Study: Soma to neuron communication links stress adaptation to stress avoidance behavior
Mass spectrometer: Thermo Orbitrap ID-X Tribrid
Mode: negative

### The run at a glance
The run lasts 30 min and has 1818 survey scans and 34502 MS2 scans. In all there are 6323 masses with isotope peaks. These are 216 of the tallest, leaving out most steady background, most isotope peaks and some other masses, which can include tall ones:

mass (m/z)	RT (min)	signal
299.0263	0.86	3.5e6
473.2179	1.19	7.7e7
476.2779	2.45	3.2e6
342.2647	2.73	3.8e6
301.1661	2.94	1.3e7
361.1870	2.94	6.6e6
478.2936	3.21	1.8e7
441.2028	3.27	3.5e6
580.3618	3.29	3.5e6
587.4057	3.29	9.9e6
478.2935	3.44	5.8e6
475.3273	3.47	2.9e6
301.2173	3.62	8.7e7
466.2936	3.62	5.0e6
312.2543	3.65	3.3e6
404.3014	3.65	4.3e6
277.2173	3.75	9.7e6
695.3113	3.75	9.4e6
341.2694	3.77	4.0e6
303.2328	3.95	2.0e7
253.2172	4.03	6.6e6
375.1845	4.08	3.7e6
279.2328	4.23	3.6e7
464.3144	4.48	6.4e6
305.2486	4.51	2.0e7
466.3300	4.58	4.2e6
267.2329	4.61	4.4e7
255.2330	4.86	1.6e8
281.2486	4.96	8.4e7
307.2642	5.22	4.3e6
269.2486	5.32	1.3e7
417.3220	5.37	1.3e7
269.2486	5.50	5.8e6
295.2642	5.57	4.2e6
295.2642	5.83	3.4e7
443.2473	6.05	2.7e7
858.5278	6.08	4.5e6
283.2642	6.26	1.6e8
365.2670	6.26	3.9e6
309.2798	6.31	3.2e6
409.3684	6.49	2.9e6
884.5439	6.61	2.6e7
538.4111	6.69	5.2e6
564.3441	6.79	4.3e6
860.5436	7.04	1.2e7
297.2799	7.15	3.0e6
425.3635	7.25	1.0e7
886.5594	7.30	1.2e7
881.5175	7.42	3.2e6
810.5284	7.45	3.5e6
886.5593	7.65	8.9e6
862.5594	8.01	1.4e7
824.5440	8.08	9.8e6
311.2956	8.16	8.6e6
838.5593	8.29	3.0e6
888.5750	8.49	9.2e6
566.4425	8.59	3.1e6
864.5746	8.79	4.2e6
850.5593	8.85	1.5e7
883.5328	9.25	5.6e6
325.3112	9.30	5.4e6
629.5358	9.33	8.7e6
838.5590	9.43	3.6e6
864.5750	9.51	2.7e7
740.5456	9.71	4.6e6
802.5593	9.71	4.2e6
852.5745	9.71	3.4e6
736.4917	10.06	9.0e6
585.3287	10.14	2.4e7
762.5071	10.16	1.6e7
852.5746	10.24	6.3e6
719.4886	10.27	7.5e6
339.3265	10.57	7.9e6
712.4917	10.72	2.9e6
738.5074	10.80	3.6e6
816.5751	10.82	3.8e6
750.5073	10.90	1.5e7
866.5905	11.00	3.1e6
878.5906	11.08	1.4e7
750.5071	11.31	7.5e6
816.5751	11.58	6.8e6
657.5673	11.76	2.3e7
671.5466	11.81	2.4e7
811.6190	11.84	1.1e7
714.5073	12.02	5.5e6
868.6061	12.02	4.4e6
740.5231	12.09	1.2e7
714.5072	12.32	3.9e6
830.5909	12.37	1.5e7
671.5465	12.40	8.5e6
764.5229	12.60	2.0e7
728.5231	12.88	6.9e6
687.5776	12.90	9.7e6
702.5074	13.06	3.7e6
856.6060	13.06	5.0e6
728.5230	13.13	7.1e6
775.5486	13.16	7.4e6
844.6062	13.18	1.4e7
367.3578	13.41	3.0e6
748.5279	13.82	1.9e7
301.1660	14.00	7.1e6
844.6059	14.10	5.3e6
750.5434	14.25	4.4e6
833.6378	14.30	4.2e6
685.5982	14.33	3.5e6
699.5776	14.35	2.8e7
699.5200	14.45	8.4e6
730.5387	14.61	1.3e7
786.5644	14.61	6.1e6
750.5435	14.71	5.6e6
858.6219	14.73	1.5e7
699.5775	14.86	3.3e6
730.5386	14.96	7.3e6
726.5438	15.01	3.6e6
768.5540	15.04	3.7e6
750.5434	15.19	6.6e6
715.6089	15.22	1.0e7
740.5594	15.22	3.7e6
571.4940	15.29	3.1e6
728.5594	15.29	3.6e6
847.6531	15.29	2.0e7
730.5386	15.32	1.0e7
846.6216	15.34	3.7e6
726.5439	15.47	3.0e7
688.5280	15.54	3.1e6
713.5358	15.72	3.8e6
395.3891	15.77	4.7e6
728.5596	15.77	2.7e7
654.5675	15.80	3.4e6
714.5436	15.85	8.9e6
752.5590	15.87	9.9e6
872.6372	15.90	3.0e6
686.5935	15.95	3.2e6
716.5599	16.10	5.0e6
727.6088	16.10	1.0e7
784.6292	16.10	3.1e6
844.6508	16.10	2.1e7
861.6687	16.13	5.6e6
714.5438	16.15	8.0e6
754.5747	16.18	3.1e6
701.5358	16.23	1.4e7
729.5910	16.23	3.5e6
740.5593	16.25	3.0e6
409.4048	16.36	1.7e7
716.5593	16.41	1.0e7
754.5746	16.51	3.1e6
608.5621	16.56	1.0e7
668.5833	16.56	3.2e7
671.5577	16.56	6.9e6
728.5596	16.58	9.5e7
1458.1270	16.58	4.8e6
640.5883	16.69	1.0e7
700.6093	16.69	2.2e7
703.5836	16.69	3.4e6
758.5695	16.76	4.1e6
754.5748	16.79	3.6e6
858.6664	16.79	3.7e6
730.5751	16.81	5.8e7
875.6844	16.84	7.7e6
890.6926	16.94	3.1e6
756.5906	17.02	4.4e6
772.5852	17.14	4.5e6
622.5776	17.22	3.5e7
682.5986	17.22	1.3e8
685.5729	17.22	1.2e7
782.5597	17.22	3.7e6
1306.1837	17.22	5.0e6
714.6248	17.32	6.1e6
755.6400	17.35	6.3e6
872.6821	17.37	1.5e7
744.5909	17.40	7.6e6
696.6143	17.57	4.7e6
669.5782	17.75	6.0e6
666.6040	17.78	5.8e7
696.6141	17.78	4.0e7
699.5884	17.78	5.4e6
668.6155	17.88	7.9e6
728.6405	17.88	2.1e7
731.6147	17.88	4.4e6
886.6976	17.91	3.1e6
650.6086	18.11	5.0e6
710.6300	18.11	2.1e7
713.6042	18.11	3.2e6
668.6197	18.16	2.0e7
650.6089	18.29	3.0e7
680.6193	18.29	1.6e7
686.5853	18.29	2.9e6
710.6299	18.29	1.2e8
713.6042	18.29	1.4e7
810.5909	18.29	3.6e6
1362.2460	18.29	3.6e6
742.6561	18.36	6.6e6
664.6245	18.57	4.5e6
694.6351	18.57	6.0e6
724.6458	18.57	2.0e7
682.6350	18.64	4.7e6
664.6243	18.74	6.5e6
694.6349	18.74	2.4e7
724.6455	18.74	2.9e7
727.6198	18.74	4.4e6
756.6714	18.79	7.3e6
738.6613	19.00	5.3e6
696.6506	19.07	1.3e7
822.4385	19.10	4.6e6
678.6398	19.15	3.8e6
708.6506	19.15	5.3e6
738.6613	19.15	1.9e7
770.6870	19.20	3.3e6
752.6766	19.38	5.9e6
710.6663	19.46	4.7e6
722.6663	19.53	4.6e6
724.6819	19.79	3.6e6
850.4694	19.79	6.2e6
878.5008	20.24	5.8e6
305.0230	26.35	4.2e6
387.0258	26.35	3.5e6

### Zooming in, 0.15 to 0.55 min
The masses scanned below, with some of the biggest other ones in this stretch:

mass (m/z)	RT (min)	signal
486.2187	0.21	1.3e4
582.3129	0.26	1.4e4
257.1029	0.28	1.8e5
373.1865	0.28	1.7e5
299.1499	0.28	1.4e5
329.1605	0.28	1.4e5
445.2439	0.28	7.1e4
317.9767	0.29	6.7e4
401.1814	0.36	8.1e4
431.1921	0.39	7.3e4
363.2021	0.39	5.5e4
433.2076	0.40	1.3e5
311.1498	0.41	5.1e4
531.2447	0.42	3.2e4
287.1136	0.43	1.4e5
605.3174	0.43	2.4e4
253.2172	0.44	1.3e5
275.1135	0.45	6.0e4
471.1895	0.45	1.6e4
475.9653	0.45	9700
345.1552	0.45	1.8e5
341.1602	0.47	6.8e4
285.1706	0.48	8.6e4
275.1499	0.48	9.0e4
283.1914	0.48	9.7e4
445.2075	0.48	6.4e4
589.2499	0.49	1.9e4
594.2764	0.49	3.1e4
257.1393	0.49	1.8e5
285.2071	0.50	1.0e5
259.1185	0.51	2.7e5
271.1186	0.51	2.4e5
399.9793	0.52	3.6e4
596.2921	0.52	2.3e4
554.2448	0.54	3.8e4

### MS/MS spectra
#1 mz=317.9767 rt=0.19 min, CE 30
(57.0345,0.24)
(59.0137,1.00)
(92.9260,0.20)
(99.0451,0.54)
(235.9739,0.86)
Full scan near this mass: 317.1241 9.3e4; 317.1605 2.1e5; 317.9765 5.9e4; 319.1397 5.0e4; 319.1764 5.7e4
Reads as salt cluster ion (C6H11NO8PNaK-). This scan alone may not settle the call. The spectrum may be mixed.

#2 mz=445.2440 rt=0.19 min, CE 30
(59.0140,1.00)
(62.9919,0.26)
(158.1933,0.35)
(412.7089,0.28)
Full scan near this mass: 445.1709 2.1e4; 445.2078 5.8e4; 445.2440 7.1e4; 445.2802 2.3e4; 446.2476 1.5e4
Tentative composition C22H37O9-. This scan alone may not settle the call. The spectrum may be mixed.
Assigned peaks: m/z 59.0140 C2H3O2-

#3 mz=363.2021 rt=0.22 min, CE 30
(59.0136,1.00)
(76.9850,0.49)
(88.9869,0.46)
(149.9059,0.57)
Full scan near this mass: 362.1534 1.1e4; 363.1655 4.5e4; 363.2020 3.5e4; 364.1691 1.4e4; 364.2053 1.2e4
Tentative composition C17H31O8-. The spectrum may be mixed.

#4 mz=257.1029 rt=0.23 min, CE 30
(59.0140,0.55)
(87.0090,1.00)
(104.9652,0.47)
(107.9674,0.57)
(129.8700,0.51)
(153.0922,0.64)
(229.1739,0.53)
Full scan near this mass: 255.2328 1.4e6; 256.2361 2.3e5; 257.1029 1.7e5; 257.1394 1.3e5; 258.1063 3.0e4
Tentative composition C12H17O6-. The spectrum may be mixed.
Assigned peaks: m/z 59.0140 C2H3O2- | m/z 87.0090 C3H3O3- | m/z 153.0922 C9H13O2-

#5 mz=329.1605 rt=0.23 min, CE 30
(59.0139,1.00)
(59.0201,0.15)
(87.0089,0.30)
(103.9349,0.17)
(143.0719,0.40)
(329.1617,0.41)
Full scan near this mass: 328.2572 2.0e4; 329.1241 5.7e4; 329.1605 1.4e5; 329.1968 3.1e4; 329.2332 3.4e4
Tentative composition C16H25O7-. This scan alone may not settle the call.
Assigned peaks: m/z 59.0139 C2H3O2- | m/z 87.0089 C3H3O3- | m/z 143.0719 C7H11O3- | m/z 329.1617 precursor

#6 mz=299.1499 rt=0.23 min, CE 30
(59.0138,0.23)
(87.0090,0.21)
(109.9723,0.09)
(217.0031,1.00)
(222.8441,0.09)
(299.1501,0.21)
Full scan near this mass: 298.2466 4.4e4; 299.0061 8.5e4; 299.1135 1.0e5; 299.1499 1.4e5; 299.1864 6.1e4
Tentative composition C15H23O6-. This ion alone may not settle the call. The spectrum may be mixed.

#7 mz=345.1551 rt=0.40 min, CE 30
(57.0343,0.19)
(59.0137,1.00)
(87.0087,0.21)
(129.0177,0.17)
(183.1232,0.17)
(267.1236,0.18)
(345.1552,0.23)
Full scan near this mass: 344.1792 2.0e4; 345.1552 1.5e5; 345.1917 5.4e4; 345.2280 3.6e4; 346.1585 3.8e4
The ion is C16H25O8-.
Assigned peaks: m/z 57.0343 C3H5O- | m/z 59.0137 C2H3O2- | m/z 87.0087 C3H3O3- | m/z 267.1236 C14H19O5- | m/z 345.1552 precursor

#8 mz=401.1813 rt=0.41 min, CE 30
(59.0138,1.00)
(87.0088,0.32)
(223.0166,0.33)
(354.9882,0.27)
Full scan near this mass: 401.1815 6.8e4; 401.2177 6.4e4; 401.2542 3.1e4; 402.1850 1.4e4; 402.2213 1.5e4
Tentative composition C19H29O9-. The spectrum may be mixed.
Assigned peaks: m/z 59.0138 C2H3O2- | m/z 87.0088 C3H3O3-

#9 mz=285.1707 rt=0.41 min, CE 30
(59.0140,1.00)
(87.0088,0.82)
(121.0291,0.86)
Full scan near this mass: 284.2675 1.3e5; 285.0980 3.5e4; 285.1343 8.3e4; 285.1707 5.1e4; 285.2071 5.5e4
Tentative composition C15H25O5-. The spectrum may be mixed.
Assigned peaks: m/z 59.0140 C2H3O2- | m/z 87.0088 C3H3O3- | m/z 121.0291 C7H5O2-

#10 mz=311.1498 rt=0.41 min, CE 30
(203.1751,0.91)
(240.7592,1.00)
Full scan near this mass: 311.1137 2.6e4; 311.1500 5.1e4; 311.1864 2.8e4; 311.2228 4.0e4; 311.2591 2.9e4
Tentative composition C16H23O6-. This scan alone may not settle the call. The spectrum may be mixed.

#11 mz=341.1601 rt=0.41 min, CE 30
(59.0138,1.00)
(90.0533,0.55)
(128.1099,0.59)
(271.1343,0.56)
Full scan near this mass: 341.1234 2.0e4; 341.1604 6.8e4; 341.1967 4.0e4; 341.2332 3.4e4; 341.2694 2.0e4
Tentative composition C17H25O7-. The spectrum may be mixed.

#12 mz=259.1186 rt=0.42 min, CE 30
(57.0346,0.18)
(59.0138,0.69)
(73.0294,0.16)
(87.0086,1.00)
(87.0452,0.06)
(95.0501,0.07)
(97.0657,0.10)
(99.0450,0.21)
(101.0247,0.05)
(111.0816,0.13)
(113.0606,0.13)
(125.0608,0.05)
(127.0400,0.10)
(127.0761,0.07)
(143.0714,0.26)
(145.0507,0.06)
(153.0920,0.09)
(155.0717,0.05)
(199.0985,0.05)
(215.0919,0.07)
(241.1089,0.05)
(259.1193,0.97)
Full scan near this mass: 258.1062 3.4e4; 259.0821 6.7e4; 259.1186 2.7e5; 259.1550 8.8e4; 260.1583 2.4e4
The ion is C12H19O6-.
Assigned peaks: m/z 57.0346 C3H5O- | m/z 59.0138 C2H3O2- | m/z 73.0294 C3H5O2- | m/z 87.0086 C3H3O3- | m/z 87.0452 C4H7O2- | m/z 95.0501 C6H7O- | m/z 97.0657 C6H9O- | m/z 99.0450 C5H7O2- | m/z 101.0247 C4H5O3- | m/z 111.0816 C7H11O- | m/z 113.0606 C6H9O2- | m/z 125.0608 C7H9O2- | m/z 127.0400 C6H7O3- | m/z 127.0761 C7H11O2- | m/z 143.0714 C7H11O3- | m/z 145.0507 C6H9O4- | m/z 153.0920 C9H13O2- | m/z 155.0717 C8H11O3- | m/z 199.0985 C10H15O4- | m/z 215.0919 C10H15O5- | m/z 241.1089 C12H17O5- | m/z 259.1193 precursor

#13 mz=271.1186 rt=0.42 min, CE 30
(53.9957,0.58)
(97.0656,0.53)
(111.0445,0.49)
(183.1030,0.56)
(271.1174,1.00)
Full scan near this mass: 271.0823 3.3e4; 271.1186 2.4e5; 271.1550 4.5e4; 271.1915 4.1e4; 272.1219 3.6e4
The ion is C13H19O6-. This scan alone may not settle the call.
Assigned peaks: m/z 97.0656 C6H9O- | m/z 111.0445 C6H7O2- | m/z 183.1030 C10H15O3- | m/z 271.1174 precursor

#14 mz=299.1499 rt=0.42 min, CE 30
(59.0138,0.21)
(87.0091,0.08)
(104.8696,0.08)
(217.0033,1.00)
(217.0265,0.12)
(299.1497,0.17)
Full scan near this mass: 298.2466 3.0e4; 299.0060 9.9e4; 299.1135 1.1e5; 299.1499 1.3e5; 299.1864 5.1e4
Tentative composition C15H23O6-. This ion alone may not settle the call. Much of the strong signal is not assigned to this ion. The spectrum may be mixed.

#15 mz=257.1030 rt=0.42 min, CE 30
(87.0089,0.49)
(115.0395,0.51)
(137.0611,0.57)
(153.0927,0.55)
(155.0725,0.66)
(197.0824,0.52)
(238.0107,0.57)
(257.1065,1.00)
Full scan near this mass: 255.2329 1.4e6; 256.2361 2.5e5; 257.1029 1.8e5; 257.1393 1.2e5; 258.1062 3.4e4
Tentative composition C12H17O6-. The spectrum may be mixed.
Assigned peaks: m/z 87.0089 C3H3O3- | m/z 115.0395 C5H7O3- | m/z 137.0611 C8H9O2- | m/z 153.0927 C9H13O2- | m/z 197.0824 C10H13O4-
Candidates for C12H18O6 [M-H]-, with the chance of each: COC(=O)CC(CC=C(C)C)(OC(C)=O)C(=O)O (10%) | O=C1OC(C(O)CO)C(OC2CCCCC2)=C1O (5%) | other (85%)

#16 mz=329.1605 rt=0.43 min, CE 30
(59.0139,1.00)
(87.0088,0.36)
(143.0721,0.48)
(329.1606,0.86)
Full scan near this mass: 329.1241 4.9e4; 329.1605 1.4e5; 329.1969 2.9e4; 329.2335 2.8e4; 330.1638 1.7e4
The ion is C16H25O7-. This scan alone may not settle the call.
Assigned peaks: m/z 59.0139 C2H3O2- | m/z 87.0088 C3H3O3- | m/z 143.0721 C7H11O3- | m/z 329.1606 precursor

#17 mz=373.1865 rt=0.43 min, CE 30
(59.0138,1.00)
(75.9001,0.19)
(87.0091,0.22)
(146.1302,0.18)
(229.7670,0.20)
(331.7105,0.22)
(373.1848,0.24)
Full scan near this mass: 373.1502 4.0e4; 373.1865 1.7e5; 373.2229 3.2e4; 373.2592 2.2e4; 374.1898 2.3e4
Tentative composition C18H29O8-.
Assigned peaks: m/z 59.0138 C2H3O2- | m/z 87.0091 C3H3O3- | m/z 373.1848 precursor

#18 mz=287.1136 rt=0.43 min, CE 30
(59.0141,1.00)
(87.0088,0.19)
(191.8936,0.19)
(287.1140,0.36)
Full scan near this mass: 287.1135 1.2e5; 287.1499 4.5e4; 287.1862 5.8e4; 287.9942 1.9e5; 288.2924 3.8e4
Tentative composition C13H19O7-. The spectrum may be mixed.
Assigned peaks: m/z 59.0141 C2H3O2- | m/z 87.0088 C3H3O3- | m/z 287.1140 precursor

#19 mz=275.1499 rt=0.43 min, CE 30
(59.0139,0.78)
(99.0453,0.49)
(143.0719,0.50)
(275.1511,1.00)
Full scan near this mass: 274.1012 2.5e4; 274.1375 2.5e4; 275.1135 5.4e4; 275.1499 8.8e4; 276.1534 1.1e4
The ion is C13H23O6-.
Assigned peaks: m/z 59.0139 C2H3O2- | m/z 99.0453 C5H7O2- | m/z 143.0719 C7H11O3- | m/z 275.1511 precursor

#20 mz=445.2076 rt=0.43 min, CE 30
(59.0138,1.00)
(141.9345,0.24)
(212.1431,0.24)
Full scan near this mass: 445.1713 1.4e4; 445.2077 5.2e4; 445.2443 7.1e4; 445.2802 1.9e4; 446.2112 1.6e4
Tentative composition C21H33O10-. This scan alone may not settle the call. The spectrum may be mixed.
Assigned peaks: m/z 59.0138 C2H3O2-

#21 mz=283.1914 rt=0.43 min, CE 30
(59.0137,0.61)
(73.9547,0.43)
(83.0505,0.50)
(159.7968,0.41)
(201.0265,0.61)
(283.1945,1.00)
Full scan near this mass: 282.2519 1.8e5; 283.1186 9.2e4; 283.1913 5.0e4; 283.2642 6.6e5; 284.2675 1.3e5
Tentative composition C16H27O4-. The spectrum may be mixed.

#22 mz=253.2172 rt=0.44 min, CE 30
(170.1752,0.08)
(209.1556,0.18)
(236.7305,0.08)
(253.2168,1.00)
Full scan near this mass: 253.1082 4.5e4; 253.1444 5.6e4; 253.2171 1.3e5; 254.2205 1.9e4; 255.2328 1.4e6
Likely formula C16H30O2 ([M-H]-, ion C16H29O2-).
Assigned peaks: m/z 209.1556 C13H21O2- | m/z 253.2168 precursor

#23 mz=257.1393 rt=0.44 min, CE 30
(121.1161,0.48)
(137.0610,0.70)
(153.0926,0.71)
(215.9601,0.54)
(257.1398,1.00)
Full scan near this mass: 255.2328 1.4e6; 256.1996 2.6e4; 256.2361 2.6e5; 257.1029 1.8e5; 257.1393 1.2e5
Tentative composition C13H21O5-. The spectrum may be mixed.
Assigned peaks: m/z 137.0610 C8H9O2- | m/z 153.0926 C9H13O2- | m/z 257.1398 precursor
Candidates for C13H22O5 [M-H]-, with the chance of each: CC(O)C(C)C1(C)CCC(=O)C(=O)C1C(C)(O)O (9%) | CC1=CC(=O)CC(C)(C)C1(O)C(O)C(O)C(C)O (7%) | other (84%)

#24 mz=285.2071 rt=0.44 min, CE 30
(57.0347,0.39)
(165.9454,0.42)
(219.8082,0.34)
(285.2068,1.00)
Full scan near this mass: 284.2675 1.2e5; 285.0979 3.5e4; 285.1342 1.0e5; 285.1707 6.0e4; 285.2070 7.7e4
Tentative composition C16H29O4-. The spectrum may be mixed.

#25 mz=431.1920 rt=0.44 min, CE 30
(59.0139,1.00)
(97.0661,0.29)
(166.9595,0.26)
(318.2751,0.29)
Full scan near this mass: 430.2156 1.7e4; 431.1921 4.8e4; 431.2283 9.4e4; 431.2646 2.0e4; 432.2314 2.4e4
Tentative composition C20H31O10-. The spectrum may be mixed.
Assigned peaks: m/z 59.0139 C2H3O2- | m/z 97.0661 C6H9O-

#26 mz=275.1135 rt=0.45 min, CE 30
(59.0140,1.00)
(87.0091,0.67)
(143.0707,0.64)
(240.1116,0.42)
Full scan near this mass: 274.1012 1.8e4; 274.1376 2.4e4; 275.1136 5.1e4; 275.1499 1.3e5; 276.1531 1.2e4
Tentative composition C12H19O7-. The spectrum may be mixed.
Assigned peaks: m/z 59.0140 C2H3O2- | m/z 87.0091 C3H3O3- | m/z 143.0707 C7H11O3-

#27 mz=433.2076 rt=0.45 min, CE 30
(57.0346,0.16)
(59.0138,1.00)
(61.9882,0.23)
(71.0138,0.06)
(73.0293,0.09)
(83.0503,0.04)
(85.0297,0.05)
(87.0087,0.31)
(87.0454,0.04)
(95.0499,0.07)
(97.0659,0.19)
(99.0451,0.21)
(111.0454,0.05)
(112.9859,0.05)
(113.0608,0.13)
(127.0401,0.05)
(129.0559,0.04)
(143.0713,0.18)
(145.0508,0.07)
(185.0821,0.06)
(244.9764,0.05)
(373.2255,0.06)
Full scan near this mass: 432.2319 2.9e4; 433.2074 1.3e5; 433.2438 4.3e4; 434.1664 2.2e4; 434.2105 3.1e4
Tentative composition C20H33O10-.
Assigned peaks: m/z 57.0346 C3H5O- | m/z 59.0138 C2H3O2- | m/z 71.0138 C3H3O2- | m/z 73.0293 C3H5O2- | m/z 85.0297 C4H5O2- | m/z 87.0087 C3H3O3- | m/z 87.0454 C4H7O2- | m/z 95.0499 C6H7O- | m/z 97.0659 C6H9O- | m/z 99.0451 C5H7O2- | m/z 111.0454 C6H7O2- | m/z 113.0608 C6H9O2- | m/z 127.0401 C6H7O3- | m/z 129.0559 C6H9O3- | m/z 143.0713 C7H11O3- | m/z 145.0508 C6H9O4- | m/z 185.0821 C9H13O4-

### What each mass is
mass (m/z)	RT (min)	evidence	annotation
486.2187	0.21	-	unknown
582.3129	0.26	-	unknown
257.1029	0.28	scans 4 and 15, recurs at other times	tentatively C12H17O6- (the spectrum may be mixed) (perhaps background, or a peak's tail)
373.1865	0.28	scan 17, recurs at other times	tentatively C18H29O8- (perhaps background, or a peak's tail)
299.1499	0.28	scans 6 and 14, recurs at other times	tentatively C15H23O6- (the spectrum may be mixed) (perhaps background, or a peak's tail)
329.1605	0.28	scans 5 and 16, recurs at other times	tentatively C16H25O7- (perhaps background, or a peak's tail)
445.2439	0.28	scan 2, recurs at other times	tentatively C22H37O9- (the spectrum may be mixed) (perhaps background, or a peak's tail)
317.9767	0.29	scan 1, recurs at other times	probably a salt cluster ion (perhaps background, or a peak's tail)
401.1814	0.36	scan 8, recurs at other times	tentatively C19H29O9- (the spectrum may be mixed) (perhaps background, or a peak's tail)
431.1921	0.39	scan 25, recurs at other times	tentatively C20H31O10- (the spectrum may be mixed) (perhaps background, or a peak's tail)
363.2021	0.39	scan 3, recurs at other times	tentatively C17H31O8- (the spectrum may be mixed) (perhaps background, or a peak's tail)
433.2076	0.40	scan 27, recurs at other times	tentatively C20H33O10- (perhaps background, or a peak's tail)
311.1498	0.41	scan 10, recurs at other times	tentatively C16H23O6- (the spectrum may be mixed) (perhaps background, or a peak's tail)
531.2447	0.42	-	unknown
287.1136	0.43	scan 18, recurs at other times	tentatively C13H19O7- (the spectrum may be mixed) (perhaps background, or a peak's tail)
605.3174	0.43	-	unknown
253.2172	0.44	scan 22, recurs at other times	probably C16H30O2 [M-H]- (perhaps background, or a peak's tail)
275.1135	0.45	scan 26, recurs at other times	tentatively C12H19O7- (the spectrum may be mixed) (perhaps background, or a peak's tail)
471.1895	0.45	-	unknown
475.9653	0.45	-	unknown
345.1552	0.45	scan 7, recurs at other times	C16H25O8- (perhaps background, or a peak's tail)
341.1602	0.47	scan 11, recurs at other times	tentatively C17H25O7- (the spectrum may be mixed) (perhaps background, or a peak's tail)
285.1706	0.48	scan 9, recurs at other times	tentatively C15H25O5- (the spectrum may be mixed) (perhaps background, or a peak's tail)
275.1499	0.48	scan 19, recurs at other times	C13H23O6- (perhaps background, or a peak's tail)
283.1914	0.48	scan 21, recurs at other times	tentatively C16H27O4- (the spectrum may be mixed) (perhaps background, or a peak's tail)
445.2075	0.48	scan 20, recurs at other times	tentatively C21H33O10- (the spectrum may be mixed) (perhaps background, or a peak's tail)
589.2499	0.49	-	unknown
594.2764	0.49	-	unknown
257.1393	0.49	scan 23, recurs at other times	tentatively C13H21O5- (the spectrum may be mixed) (perhaps background, or a peak's tail)
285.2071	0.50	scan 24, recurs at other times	tentatively C16H29O4- (the spectrum may be mixed) (perhaps background, or a peak's tail)
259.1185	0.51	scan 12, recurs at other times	C12H19O6- (perhaps background, or a peak's tail)
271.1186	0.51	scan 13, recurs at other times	probably C13H19O6- (perhaps background, or a peak's tail)
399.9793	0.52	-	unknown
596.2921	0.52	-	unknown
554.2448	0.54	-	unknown